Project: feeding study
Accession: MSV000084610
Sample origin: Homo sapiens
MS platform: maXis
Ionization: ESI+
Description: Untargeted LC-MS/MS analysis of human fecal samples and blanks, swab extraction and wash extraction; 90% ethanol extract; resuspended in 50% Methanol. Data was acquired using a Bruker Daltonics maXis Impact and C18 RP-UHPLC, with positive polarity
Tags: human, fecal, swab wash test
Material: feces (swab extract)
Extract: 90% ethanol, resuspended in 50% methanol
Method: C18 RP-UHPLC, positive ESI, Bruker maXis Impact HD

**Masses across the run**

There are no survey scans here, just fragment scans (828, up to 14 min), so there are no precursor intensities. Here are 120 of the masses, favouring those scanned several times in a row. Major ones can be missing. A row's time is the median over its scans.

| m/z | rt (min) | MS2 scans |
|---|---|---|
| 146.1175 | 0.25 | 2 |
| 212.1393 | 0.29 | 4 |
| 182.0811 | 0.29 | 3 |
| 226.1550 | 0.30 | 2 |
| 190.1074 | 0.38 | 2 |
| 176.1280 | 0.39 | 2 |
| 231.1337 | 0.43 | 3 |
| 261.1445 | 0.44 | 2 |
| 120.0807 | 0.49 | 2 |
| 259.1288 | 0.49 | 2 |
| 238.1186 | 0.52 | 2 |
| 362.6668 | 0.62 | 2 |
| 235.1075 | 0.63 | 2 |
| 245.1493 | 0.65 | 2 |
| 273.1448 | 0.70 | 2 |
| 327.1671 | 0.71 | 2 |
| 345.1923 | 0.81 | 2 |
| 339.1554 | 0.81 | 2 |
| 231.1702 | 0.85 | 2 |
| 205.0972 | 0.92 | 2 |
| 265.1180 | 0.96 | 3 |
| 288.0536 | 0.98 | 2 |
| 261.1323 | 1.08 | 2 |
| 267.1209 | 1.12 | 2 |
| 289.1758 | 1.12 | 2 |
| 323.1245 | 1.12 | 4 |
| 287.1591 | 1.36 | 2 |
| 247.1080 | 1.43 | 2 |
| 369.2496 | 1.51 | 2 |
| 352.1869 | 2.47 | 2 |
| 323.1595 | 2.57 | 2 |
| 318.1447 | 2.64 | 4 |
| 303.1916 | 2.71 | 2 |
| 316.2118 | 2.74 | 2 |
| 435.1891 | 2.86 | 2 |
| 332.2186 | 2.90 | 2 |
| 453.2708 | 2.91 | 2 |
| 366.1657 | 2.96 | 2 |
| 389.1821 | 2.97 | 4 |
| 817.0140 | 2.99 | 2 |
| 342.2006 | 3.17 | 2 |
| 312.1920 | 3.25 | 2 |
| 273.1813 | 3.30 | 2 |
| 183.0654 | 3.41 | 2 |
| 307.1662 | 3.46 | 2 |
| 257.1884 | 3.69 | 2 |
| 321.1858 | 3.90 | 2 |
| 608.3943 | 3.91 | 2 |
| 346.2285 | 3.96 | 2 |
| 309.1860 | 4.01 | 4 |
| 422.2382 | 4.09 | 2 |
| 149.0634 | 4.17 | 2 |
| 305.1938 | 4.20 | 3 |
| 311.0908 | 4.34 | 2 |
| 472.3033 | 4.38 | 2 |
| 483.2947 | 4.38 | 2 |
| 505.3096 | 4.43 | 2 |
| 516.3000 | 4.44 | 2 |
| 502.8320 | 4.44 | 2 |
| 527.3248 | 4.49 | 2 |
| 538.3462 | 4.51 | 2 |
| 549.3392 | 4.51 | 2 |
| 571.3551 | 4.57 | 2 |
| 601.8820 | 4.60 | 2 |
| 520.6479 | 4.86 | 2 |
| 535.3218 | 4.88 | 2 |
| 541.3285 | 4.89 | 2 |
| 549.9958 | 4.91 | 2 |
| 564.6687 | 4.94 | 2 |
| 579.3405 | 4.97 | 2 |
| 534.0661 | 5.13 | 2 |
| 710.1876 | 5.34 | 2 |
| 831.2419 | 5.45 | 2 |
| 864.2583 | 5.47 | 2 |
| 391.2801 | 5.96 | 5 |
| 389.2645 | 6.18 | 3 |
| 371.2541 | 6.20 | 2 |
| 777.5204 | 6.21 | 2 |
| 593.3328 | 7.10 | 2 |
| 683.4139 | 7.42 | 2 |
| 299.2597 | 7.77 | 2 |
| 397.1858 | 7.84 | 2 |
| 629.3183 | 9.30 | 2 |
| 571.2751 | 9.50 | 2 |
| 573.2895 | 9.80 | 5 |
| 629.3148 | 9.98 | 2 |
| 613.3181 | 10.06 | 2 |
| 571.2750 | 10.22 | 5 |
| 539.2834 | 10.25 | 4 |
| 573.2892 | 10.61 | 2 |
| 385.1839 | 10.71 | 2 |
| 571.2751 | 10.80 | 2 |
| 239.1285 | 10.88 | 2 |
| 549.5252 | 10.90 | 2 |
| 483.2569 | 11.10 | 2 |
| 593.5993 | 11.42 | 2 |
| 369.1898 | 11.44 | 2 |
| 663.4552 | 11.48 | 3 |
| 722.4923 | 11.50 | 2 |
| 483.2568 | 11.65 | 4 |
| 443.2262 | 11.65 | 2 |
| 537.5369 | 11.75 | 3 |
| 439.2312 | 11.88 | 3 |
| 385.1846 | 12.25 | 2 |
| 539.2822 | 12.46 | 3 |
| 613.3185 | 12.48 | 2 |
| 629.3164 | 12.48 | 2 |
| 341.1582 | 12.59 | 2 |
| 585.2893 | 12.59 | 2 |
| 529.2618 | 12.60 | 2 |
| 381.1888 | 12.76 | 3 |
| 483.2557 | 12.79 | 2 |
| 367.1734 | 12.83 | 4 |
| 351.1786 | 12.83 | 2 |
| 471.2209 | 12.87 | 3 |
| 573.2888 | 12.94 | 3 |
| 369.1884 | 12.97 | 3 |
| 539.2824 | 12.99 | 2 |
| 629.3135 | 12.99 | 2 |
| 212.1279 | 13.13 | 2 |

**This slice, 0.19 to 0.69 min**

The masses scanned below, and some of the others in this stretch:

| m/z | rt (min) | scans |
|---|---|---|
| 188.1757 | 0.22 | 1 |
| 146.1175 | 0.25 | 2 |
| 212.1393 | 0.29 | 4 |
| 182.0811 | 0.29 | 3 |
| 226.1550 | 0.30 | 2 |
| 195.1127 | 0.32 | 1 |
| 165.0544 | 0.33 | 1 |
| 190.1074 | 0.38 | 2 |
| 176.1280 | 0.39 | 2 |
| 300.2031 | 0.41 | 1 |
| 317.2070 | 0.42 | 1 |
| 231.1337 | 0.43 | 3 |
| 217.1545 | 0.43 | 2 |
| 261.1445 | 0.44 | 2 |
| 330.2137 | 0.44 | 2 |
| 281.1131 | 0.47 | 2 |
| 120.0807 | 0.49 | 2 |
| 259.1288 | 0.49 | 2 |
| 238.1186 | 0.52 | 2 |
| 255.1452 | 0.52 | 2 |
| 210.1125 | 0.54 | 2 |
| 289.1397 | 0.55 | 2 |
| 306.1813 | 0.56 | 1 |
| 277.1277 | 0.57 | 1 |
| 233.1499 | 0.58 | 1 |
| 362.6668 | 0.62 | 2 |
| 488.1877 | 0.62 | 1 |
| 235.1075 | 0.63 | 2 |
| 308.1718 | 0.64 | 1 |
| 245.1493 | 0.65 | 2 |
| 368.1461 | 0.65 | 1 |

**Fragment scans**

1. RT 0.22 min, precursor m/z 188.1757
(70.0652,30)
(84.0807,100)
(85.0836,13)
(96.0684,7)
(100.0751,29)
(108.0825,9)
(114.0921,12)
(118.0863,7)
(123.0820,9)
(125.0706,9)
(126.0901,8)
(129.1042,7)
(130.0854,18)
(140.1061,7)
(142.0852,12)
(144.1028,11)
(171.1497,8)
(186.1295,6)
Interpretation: Ion C9H22N3O+, likely [M+H]+ of C9H21N3O; structure open.
Fragment ions:
- 171.1497 C9H19N2O+ (NH3 lost)
- 114.0921 C6H12NO+ (C3H10N2 lost)
- 100.0751 C5H10NO+ (C4H12N2 lost)
- 84.0807 C5H10N+
- 70.0652 C4H8N+

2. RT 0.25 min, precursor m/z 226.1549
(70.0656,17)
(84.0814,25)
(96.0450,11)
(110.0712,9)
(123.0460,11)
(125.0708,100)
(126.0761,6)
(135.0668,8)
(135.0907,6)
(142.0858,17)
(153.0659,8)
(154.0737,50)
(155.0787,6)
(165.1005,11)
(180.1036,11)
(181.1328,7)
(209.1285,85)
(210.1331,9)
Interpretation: Ion C11H20N3O2+, likely [M+H]+ of C11H19N3O2; structure open. Likely class: Carboxylic acids and derivatives. A better scan would help confirm this.
Fragment ions:
- 209.1285 C11H17N2O2+ (NH3 lost)
- 181.1328 C10H17N2O+ (CH3NO lost)
- 180.1036 C10H14NO2+ (CH6N2 lost)
- 165.1005 C9H13N2O+ (C2H7NO lost)
- 153.0659 C7H9N2O2+ (C4H11N lost)
- 142.0858 C7H12NO2+ (C4H8N2 lost)
- 135.0907 C8H11N2+ (C3H9NO2 lost)
- 125.0708 C6H9N2O+
- 110.0712 C5H8N3+
- 96.0450 C5H6NO+
- 84.0814 C5H10N+
- 70.0656 C4H8N+

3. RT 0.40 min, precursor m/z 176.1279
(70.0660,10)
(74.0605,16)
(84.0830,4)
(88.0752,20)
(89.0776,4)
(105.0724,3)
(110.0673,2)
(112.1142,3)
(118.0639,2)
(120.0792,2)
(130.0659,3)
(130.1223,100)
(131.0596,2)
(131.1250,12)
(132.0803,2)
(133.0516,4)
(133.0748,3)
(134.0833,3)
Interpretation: [M+H]+ of C8H17NO3; a weak lead is 2-(2-hydroxyethylamino)-4-methylpentanoic acid, CC(C)CC(NCCO)C(=O)O or something close to it. Likely class: Carboxylic acids and derivatives.
Fragment ions:
- 130.1223 C7H16NO+ (CH2O2 lost)
- 88.0752 C4H10NO+ (C4H8O2 lost)
- 74.0605 C3H8NO+
- 70.0660 C4H8N+

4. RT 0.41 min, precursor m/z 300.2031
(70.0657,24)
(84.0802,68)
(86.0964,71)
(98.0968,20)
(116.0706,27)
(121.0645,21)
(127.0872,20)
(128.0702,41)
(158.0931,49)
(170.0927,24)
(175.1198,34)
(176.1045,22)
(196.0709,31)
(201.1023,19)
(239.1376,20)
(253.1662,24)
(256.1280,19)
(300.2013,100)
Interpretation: Tentative composition C13H26N5O3+.
Fragment ions:
- 300.2013 C13H26N5O3+ (precursor)
- 253.1662 C12H21N4O2+ (CH5NO lost)
- 176.1045 C6H14N3O3+
- 175.1198 C6H15N4O2+
- 170.0927 C7H12N3O2+
- 158.0931 C6H12N3O2+
- 128.0702 C6H10NO2+
- 127.0872 C6H11N2O+
- 121.0645 C8H9O+
- 116.0706 C5H10NO2+
- 98.0968 C6H12N+
- 86.0964 C5H12N+
- 84.0802 C5H10N+
- 70.0657 C4H8N+

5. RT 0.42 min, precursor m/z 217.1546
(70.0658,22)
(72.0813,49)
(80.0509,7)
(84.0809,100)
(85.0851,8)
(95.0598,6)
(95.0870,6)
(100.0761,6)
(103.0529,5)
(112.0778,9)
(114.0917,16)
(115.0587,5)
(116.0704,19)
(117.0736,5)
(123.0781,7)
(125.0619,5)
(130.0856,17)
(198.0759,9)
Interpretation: Ion C10H21N2O3+, likely [M+H]+ of C10H20N2O3; structure open. Likely class: Carboxylic acids and derivatives.
Fragment ions:
- 130.0856 C6H12NO2+ (C4H9NO lost)
- 123.0781 C3H11N2O3+ (C7H10 lost)
- 116.0704 C5H10NO2+
- 114.0917 C6H12NO+
- 103.0529 C8H7+
- 100.0761 C5H10NO+
- 95.0870 C7H11+
- 95.0598 C5H7N2+
- 84.0809 C5H10N+
- 80.0509 C5H6N+
- 72.0813 C4H10N+
- 70.0658 C4H8N+

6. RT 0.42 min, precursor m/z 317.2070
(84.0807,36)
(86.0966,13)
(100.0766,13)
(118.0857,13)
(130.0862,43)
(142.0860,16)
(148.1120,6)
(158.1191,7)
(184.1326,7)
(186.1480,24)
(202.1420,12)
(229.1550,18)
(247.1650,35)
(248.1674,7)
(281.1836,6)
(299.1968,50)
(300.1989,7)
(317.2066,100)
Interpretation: Ion C15H29N2O5+, likely [M+H]+ of C15H28N2O5; structure open. Likely class: Carboxylic acids and derivatives.
Structure candidates for C15H28N2O5 [M+H]+, most likely first:
- 0.39 9-[[(5S)-5-amino-5-carboxypentyl]amino]-9-oxononanoic acid, NC(CCCCNC(=O)CCCCCCCC(=O)O)C(=O)O
- 0.05 9-[[(1S)-5-amino-1-carboxypentyl]amino]-9-oxononanoic acid, NCCCCC(NC(=O)CCCCCCCC(=O)O)C(=O)O (in silico)
- 0.56 none of these
Fragment ions:
- 317.2066 C15H29N2O5+ (precursor)
- 299.1968 C15H27N2O4+ (H2O lost)
- 281.1836 C15H25N2O3+ (2 H2O lost)
- 247.1650 C11H23N2O4+ (C4H6O lost)
- 229.1550 C11H21N2O3+ (C4H8O2 lost)
- 202.1420 C10H20NO3+
- 186.1480 C10H20NO2+
- 184.1326 C10H18NO2+
- 158.1191 C8H16NO2+
- 148.1120 C10H14N+
- 142.0860 C7H12NO2+
- 130.0862 C6H12NO2+
- 118.0857 C5H12NO2+
- 100.0766 C5H10NO+
- 86.0966 C5H12N+
- 84.0807 C5H10N+

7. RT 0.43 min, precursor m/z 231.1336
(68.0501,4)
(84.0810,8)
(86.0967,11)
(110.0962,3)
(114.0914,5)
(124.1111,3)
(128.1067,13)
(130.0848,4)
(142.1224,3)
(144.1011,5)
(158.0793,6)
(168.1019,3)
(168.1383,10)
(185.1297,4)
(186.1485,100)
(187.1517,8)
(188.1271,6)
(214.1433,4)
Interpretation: Tentative composition C10H19N2O4+. Some main peaks are unassigned, so the spectrum may be mixed.

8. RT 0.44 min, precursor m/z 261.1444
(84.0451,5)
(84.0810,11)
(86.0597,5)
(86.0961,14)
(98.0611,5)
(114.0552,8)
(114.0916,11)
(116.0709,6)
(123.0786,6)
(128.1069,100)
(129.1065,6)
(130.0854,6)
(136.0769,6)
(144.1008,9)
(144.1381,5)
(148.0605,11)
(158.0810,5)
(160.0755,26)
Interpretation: Ion C11H21N2O5+, likely [M+H]+ of C11H20N2O5; structure open.
Fragment ions:
- 160.0755 C10H10NO+
- 158.0810 C7H12NO3+
- 148.0605 C5H10NO4+
- 144.1381 C8H18NO+
- 144.1008 C7H14NO2+
- 136.0769 C8H10NO+
- 130.0854 C6H12NO2+
- 128.1069 C7H14NO+
- 116.0709 C5H10NO2+
- 114.0916 C6H12NO+
- 114.0552 C5H8NO2+
- 98.0611 C5H8NO+
- 86.0961 C5H12N+
- 86.0597 C4H8NO+
- 84.0810 C5H10N+
- 84.0451 C4H6NO+

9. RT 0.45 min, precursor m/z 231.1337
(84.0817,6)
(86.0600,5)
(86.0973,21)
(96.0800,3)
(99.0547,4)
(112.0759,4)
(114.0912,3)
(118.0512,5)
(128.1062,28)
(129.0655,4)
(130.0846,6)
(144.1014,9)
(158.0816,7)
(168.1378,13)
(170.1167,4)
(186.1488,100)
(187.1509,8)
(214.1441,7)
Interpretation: Tentative composition C10H19N2O4+. Some main peaks are unassigned, so the spectrum may be mixed.

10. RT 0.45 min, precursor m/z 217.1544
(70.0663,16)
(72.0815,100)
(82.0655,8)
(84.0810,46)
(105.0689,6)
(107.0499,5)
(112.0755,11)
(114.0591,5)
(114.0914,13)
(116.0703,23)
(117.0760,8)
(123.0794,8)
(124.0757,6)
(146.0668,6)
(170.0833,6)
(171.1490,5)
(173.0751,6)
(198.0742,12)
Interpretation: Ion C10H21N2O3+, likely [M+H]+ of C10H20N2O3; structure open. Likely class: Carboxylic acids and derivatives.
Fragment ions:
- 171.1490 C9H19N2O+ (CH2O2 lost)
- 124.0757 C7H10NO+
- 123.0794 C8H11O+
- 116.0703 C5H10NO2+
- 114.0914 C6H12NO+
- 112.0755 C6H10NO+
- 107.0499 C7H7O+
- 105.0689 C8H9+
- 84.0810 C5H10N+
- 82.0655 C5H8N+
- 72.0815 C4H10N+
- 70.0663 C4H8N+

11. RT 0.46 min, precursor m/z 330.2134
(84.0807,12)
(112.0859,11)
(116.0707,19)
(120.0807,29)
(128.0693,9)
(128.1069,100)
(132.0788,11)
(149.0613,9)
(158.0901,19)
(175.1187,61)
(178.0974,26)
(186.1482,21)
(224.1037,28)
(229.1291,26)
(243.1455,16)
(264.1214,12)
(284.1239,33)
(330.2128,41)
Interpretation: Ion C14H28N5O4+, likely [M+H]+ of C14H27N5O4; structure open.
Fragment ions:
- 330.2128 C14H28N5O4+ (precursor)
- 243.1455 C10H19N4O3+ (C4H9NO lost)
- 229.1291 C9H17N4O3+
- 186.1482 C10H20NO2+
- 178.0974 C9H12N3O+
- 175.1187 C6H15N4O2+
- 149.0613 C9H9O2+
- 128.1069 C7H14NO+
- 120.0807 C8H10N+
- 116.0707 C5H10NO2+
- 112.0859 C5H10N3+
- 84.0807 C5H10N+

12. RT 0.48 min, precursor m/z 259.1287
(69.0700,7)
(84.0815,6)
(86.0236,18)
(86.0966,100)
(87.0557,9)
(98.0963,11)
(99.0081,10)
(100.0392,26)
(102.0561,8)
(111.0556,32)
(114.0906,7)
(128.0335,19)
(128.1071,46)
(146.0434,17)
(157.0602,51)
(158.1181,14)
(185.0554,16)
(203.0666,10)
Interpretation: Tentative composition C11H19N2O5+.
Fragment ions:
- 203.0666 C7H11N2O5+ (C4H8 lost)
- 185.0554 C7H9N2O4+ (C4H10O lost)
- 158.1181 C8H16NO2+
- 157.0602 C6H9N2O3+
- 146.0434 C5H8NO4+
- 128.1071 C7H14NO+
- 128.0335 C5H6NO3+
- 114.0906 C6H12NO+
- 111.0556 C5H7N2O+
- 102.0561 C4H8NO2+
- 100.0392 C4H6NO2+
- 99.0081 C4H3O3+
- 98.0963 C6H12N+
- 87.0557 C3H7N2O+
- 86.0966 C5H12N+
- 86.0236 C3H4NO2+
- 84.0815 C5H10N+
- 69.0700 C5H9+

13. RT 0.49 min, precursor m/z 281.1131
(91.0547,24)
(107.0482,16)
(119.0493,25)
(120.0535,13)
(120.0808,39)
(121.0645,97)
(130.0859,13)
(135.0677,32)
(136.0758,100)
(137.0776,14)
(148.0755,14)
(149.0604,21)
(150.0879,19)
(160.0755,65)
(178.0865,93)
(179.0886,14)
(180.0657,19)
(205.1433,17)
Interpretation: Ion C13H17N2O5+, likely [M+H]+ of C13H16N2O5; structure open.
Fragment ions:
- 180.0657 C9H10NO3+
- 178.0865 C10H12NO2+
- 160.0755 C10H10NO+
- 149.0604 C9H9O2+
- 148.0755 C9H10NO+
- 136.0758 C8H10NO+
- 130.0859 C6H12NO2+
- 121.0645 C8H9O+
- 120.0808 C8H10N+
- 119.0493 C8H7O+
- 107.0482 C7H7O+
- 91.0547 C7H7+

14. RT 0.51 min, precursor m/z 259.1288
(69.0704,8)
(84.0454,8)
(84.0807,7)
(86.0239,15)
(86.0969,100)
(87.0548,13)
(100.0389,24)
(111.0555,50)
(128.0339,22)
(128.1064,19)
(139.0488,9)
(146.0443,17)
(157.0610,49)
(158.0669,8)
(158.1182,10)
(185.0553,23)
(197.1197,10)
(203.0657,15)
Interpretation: Tentative composition C11H19N2O5+.
Fragment ions:
- 203.0657 C7H11N2O5+ (C4H8 lost)
- 185.0553 C7H9N2O4+ (C4H10O lost)
- 158.1182 C8H16NO2+
- 157.0610 C6H9N2O3+
- 146.0443 C5H8NO4+
- 139.0488 C6H7N2O2+
- 128.1064 C7H14NO+
- 128.0339 C5H6NO3+
- 111.0555 C5H7N2O+
- 100.0389 C4H6NO2+
- 87.0548 C3H7N2O+
- 86.0969 C5H12N+
- 86.0239 C3H4NO2+
- 84.0807 C5H10N+
- 84.0454 C4H6NO+
- 69.0704 C5H9+

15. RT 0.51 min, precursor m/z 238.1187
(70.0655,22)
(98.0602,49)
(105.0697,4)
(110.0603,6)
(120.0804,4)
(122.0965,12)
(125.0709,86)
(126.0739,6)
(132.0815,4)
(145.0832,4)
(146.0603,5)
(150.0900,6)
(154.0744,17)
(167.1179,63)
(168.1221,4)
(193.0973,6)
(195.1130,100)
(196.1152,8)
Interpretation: Tentative composition C11H16N3O3+.
Fragment ions:
- 195.1130 C10H15N2O2+ (HNCO lost)
- 193.0973 C10H13N2O2+ (CH3NO lost)
- 167.1179 C9H15N2O+ (C2HNO2 lost)
- 150.0900 C9H12NO+ (C2H4N2O2 lost)
- 146.0603 C9H8NO+ (C2H8N2O2 lost)
- 132.0815 C9H10N+
- 125.0709 C6H9N2O+
- 122.0965 C8H12N+
- 120.0804 C8H10N+
- 110.0603 C6H8NO+
- 105.0697 C8H9+
- 98.0602 C5H8NO+
- 70.0655 C4H8N+

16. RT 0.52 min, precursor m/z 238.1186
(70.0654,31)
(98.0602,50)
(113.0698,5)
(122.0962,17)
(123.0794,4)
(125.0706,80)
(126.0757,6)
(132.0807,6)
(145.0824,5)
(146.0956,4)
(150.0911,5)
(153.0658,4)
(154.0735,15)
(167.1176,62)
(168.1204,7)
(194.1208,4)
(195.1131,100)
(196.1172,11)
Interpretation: Tentative composition C11H16N3O3+.
Fragment ions:
- 195.1131 C10H15N2O2+ (HNCO lost)
- 167.1176 C9H15N2O+ (C2HNO2 lost)
- 150.0911 C9H12NO+ (C2H4N2O2 lost)
- 132.0807 C9H10N+
- 125.0706 C6H9N2O+
- 123.0794 C8H11O+
- 122.0962 C8H12N+
- 113.0698 C5H9N2O+
- 98.0602 C5H8NO+
- 70.0654 C4H8N+

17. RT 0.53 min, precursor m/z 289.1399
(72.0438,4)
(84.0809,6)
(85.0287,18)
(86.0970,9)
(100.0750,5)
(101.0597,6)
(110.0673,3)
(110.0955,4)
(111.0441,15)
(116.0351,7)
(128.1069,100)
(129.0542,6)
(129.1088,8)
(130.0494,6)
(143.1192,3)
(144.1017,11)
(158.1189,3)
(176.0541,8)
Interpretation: Tentative composition C12H21N2O6+.
Fragment ions:
- 176.0541 C6H10NO5+
- 144.1017 C7H14NO2+
- 130.0494 C5H8NO3+
- 129.0542 C6H9O3+
- 128.1069 C7H14NO+
- 116.0351 C4H6NO3+
- 111.0441 C6H7O2+
- 110.0955 C7H12N+
- 101.0597 C5H9O2+
- 100.0750 C5H10NO+
- 86.0970 C5H12N+
- 85.0287 C4H5O2+
- 84.0809 C5H10N+
- 72.0438 C3H6NO+

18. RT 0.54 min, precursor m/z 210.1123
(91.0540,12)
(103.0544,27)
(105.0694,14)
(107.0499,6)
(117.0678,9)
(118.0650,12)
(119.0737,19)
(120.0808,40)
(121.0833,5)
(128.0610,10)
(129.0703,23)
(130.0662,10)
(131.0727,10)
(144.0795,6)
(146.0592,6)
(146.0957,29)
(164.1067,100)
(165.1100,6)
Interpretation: [M+H]+ of C11H15NO3, probably 2-(2-hydroxyethylamino)-3-phenylpropanoic acid, O=C(O)C(Cc1ccccc1)NCCO. Likely class: Carboxylic acids and derivatives.
Structure candidates for C11H15NO3 [M+H]+, most likely first:
- 0.71 2-(2-hydroxyethylamino)-3-phenylpropanoic acid, O=C(O)C(Cc1ccccc1)NCCO
- 0.29 none of these
Fragment ions:
- 164.1067 C10H14NO+ (CH2O2 lost)
- 146.0957 C10H12N+ (CH2O2 + H2O lost)
- 146.0592 C9H8NO+
- 144.0795 C10H10N+
- 130.0662 C9H8N+
- 129.0703 C10H9+
- 120.0808 C8H10N+ phenylalanine immonium
- 118.0650 C8H8N+ (C3H8O3 lost)
- 107.0499 C7H7O+
- 105.0694 C8H9+
- 103.0544 C8H7+
- 91.0540 C7H7+ benzyl/tropylium

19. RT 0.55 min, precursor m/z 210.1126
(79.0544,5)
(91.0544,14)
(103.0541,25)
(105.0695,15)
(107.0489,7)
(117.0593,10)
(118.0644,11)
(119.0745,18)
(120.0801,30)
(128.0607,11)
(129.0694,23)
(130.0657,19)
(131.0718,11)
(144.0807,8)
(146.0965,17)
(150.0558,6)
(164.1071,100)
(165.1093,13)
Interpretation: [M+H]+ of C11H15NO3, probably 2-(2-hydroxyethylamino)-3-phenylpropanoic acid, O=C(O)C(Cc1ccccc1)NCCO. Likely class: Carboxylic acids and derivatives.
Structure candidates for C11H15NO3 [M+H]+, most likely first:
- 0.70 2-(2-hydroxyethylamino)-3-phenylpropanoic acid, O=C(O)C(Cc1ccccc1)NCCO
- 0.30 none of these
Fragment ions:
- 164.1071 C10H14NO+ (CH2O2 lost)
- 150.0558 C8H8NO2+ (C3H8O lost)
- 146.0965 C10H12N+ (CH2O2 + H2O lost)
- 144.0807 C10H10N+
- 131.0718 C6H11O3+ (C5H5N lost)
- 130.0657 C9H8N+
- 129.0694 C10H9+
- 120.0801 C8H10N+ phenylalanine immonium
- 118.0644 C8H8N+ (C3H8O3 lost)
- 107.0489 C7H7O+
- 105.0695 C8H9+
- 103.0541 C8H7+
- 91.0544 C7H7+ benzyl/tropylium
- 79.0544 C6H7+ (piece *c1ccccc1)

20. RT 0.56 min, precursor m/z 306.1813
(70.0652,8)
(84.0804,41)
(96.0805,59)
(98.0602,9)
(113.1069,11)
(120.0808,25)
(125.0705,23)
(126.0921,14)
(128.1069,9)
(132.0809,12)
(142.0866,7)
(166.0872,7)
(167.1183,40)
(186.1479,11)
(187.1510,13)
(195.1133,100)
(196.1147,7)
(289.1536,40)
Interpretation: Tentative composition C16H24N3O3+.
Fragment ions:
- 289.1536 C16H21N2O3+ (NH3 lost)
- 195.1133 C10H15N2O2+
- 186.1479 C10H20NO2+
- 167.1183 C9H15N2O+
- 166.0872 C9H12NO2+
- 142.0866 C7H12NO2+
- 132.0809 C9H10N+
- 128.1069 C7H14NO+
- 126.0921 C7H12NO+
- 125.0705 C6H9N2O+
- 120.0808 C8H10N+
- 113.1069 C6H13N2+
- 98.0602 C5H8NO+
- 96.0805 C6H10N+
- 84.0804 C5H10N+
- 70.0652 C4H8N+

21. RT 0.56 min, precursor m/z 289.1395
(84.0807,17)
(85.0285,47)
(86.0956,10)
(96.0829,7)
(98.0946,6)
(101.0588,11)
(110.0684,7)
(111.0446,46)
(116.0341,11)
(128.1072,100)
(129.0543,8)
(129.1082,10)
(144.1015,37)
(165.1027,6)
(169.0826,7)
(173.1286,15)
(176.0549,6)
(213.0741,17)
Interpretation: Tentative composition C12H21N2O6+.
Fragment ions:
- 213.0741 C10H13O5+ (C2H8N2O lost)
- 176.0549 C6H10NO5+
- 173.1286 C8H17N2O2+
- 169.0826 C4H13N2O5+
- 165.1027 C9H13N2O+
- 144.1015 C7H14NO2+
- 129.0543 C6H9O3+
- 128.1072 C7H14NO+
- 116.0341 C4H6NO3+
- 111.0446 C6H7O2+
- 101.0588 C5H9O2+
- 86.0956 C5H12N+
- 85.0285 C4H5O2+
- 84.0807 C5H10N+

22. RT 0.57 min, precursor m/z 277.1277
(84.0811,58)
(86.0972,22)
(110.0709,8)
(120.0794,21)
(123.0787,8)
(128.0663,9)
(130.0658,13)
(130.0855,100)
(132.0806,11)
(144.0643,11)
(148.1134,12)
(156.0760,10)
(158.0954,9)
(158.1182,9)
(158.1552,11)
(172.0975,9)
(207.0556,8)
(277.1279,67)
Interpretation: By mass alone: 130.0658 C9H8N+, 86.0972 C5H12N+, 84.0811 C5H10N+. No confident formula. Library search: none.

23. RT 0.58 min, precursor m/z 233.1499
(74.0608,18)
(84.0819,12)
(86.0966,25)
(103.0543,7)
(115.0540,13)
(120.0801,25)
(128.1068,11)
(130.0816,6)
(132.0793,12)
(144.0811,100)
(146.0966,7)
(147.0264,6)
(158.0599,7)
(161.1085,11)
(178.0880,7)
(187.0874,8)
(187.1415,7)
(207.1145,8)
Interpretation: Ion C10H21N2O4+, likely [M+H]+ of C10H20N2O4; structure open. Likely class: Carboxylic acids and derivatives.
Fragment ions:
- 161.1085 C10H13N2+
- 144.0811 C10H10N+
- 132.0793 C9H10N+
- 128.1068 C7H14NO+
- 120.0801 C8H10N+
- 115.0540 C9H7+
- 103.0543 C8H7+
- 86.0966 C5H12N+
- 84.0819 C5H10N+
- 74.0608 C3H8NO+

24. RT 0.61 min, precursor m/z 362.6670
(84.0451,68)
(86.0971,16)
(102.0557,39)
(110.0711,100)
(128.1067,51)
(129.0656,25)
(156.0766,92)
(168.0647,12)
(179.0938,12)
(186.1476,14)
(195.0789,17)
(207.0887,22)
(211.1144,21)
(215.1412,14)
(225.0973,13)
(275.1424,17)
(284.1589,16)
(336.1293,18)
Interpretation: By mass alone: 102.0557 C4H8NO2+, 86.0971 C5H12N+, 84.0451 C4H6NO+. No confident formula. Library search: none.

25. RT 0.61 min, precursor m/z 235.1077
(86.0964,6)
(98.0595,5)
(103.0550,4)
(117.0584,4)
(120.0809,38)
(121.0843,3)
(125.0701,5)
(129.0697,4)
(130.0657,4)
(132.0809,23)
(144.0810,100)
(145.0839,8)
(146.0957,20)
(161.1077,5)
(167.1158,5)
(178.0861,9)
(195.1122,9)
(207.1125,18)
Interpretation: Ion C12H15N2O3+, likely [M+H]+ of C12H14N2O3; structure open.
Fragment ions:
- 207.1125 C11H15N2O2+ (CO lost)
- 178.0861 C10H12NO2+ (C2H3NO lost)
- 161.1077 C10H13N2+ (C2H2O3 lost)
- 146.0957 C10H12N+ (C2H3NO3 lost)
- 144.0810 C10H10N+ (C2H5NO3 lost)
- 132.0809 C9H10N+
- 130.0657 C9H8N+
- 129.0697 C10H9+
- 125.0701 C6H9N2O+
- 120.0809 C8H10N+
- 98.0595 C5H8NO+

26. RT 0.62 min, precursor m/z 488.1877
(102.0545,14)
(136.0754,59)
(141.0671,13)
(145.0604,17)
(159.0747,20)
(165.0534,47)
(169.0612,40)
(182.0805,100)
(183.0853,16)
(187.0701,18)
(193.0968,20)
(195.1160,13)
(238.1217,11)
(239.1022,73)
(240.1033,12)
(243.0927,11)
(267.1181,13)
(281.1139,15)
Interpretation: By mass alone: 102.0545 C4H8NO2+. No confident formula. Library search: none.

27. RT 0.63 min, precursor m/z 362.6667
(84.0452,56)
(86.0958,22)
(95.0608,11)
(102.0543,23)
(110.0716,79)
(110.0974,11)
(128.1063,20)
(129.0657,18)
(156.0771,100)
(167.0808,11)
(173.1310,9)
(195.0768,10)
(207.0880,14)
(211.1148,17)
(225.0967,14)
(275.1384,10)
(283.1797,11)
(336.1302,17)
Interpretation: By mass alone: 110.0974 C7H12N+, 102.0543 C4H8NO2+, 95.0608 C5H7N2+, 86.0958 C5H12N+, 84.0452 C4H6NO+. No confident formula. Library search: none.

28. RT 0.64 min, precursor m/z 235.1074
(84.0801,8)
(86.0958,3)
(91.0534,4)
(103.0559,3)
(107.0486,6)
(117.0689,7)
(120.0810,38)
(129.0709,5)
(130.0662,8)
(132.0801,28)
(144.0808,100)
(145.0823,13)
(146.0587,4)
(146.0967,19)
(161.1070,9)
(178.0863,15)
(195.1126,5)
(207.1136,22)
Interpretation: Ion C12H15N2O3+, likely [M+H]+ of C12H14N2O3; structure open.
Fragment ions:
- 207.1136 C11H15N2O2+ (CO lost)
- 178.0863 C10H12NO2+ (C2H3NO lost)
- 161.1070 C10H13N2+ (C2H2O3 lost)
- 146.0967 C10H12N+ (C2H3NO3 lost)
- 144.0808 C10H10N+ (C2H5NO3 lost)
- 132.0801 C9H10N+
- 130.0662 C9H8N+
- 129.0709 C10H9+
- 120.0810 C8H10N+
- 117.0689 C9H9+
- 107.0486 C7H7O+
- 91.0534 C7H7+
- 84.0801 C5H10N+

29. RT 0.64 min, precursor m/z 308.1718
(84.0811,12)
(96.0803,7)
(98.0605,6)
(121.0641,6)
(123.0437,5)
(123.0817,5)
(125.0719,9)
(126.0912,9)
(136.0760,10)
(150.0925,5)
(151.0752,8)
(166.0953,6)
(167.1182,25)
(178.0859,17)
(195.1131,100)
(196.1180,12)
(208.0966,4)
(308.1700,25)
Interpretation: Ion C14H22N5O3+, likely [M+H]+ of C14H21N5O3; structure open.
Fragment ions:
- 308.1700 C14H22N5O3+ (precursor)
- 208.0966 C11H14NO3+
- 195.1131 C10H15N2O2+
- 178.0859 C10H12NO2+
- 167.1182 C9H15N2O+
- 151.0752 C9H11O2+
- 150.0925 C9H12NO+
- 136.0760 C8H10NO+
- 126.0912 C7H12NO+
- 125.0719 C6H9N2O+
- 123.0817 C8H11O+
- 123.0437 C7H7O2+
- 121.0641 C8H9O+
- 98.0605 C5H8NO+
- 96.0803 C6H10N+
- 84.0811 C5H10N+

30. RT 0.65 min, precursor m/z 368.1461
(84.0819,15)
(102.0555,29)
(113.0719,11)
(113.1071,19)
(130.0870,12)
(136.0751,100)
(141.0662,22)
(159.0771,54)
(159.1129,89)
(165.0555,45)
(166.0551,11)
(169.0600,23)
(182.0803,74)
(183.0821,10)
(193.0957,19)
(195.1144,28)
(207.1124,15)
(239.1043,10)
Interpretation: Losses from the precursor: C5H7NO3 to 239.1043. By mass alone: 113.1071 C6H13N2+, 113.0719 C5H9N2O+, 102.0555 C4H8NO2+, 84.0819 C5H10N+. Ranked ion formulas (unconfirmed): C16H22N3O7+, score 0.23. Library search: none.

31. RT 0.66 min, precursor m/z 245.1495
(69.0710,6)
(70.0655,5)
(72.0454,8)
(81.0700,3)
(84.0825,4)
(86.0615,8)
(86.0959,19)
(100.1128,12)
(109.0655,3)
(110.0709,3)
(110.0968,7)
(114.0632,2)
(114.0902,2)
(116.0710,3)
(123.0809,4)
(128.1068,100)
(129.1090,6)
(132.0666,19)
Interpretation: Ion C11H21N2O4+, likely [M+H]+ of C11H20N2O4; structure open. Likely class: Carboxylic acids and derivatives.
Fragment ions:
- 132.0666 C5H10NO3+
- 128.1068 C7H14NO+
- 123.0809 C8H11O+
- 110.0968 C7H12N+
- 100.1128 C6H14N+
- 86.0959 C5H12N+
- 86.0615 C4H8NO+
- 72.0454 C3H6NO+
- 70.0655 C4H8N+
- 69.0710 C5H9+

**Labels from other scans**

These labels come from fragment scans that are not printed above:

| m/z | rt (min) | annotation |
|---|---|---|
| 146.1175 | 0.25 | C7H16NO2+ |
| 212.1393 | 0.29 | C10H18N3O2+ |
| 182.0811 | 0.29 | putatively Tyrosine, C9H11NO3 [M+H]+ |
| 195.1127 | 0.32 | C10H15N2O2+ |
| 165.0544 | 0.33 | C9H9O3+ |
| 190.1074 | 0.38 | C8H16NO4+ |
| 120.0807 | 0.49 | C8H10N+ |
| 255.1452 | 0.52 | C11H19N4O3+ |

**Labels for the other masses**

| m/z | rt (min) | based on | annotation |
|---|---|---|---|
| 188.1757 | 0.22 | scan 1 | probably C9H21N3O [M+H]+ |
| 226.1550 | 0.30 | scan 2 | probably C11H19N3O2 [M+H]+ |
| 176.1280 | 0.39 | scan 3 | tentatively 2-(2-hydroxyethylamino)-4-methylpentanoic acid or an isomer, C8H17NO3 [M+H]+ |
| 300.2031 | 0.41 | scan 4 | tentatively C13H26N5O3+ |
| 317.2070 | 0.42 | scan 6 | probably C15H28N2O5 [M+H]+ |
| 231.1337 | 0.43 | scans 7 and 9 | tentatively C10H19N2O4+ (the spectrum may be mixed) |
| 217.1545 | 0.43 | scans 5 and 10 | probably C10H20N2O3 [M+H]+ |
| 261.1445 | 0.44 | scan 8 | probably C11H20N2O5 [M+H]+ |
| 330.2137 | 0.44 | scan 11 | probably C14H27N5O4 [M+H]+ |
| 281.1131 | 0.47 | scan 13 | probably C13H16N2O5 [M+H]+ |
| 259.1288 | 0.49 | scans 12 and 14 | tentatively C11H19N2O5+ |
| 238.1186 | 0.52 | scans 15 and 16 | tentatively C11H16N3O3+ |
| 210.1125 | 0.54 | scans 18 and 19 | likely 2-(2-hydroxyethylamino)-3-phenylpropanoic acid, C11H15NO3 [M+H]+ |
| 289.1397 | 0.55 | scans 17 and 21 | tentatively C12H21N2O6+ |
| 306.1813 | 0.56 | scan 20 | tentatively C16H24N3O3+ |
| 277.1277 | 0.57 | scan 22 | unknown |
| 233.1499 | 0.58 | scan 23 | probably C10H20N2O4 [M+H]+ |
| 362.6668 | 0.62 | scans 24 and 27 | unknown |
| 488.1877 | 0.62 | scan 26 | unknown |
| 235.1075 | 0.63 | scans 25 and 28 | probably C12H14N2O3 [M+H]+ |
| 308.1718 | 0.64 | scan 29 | probably C14H21N5O3 [M+H]+ |
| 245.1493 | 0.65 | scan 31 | probably C11H20N2O4 [M+H]+ |
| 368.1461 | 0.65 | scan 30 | unknown |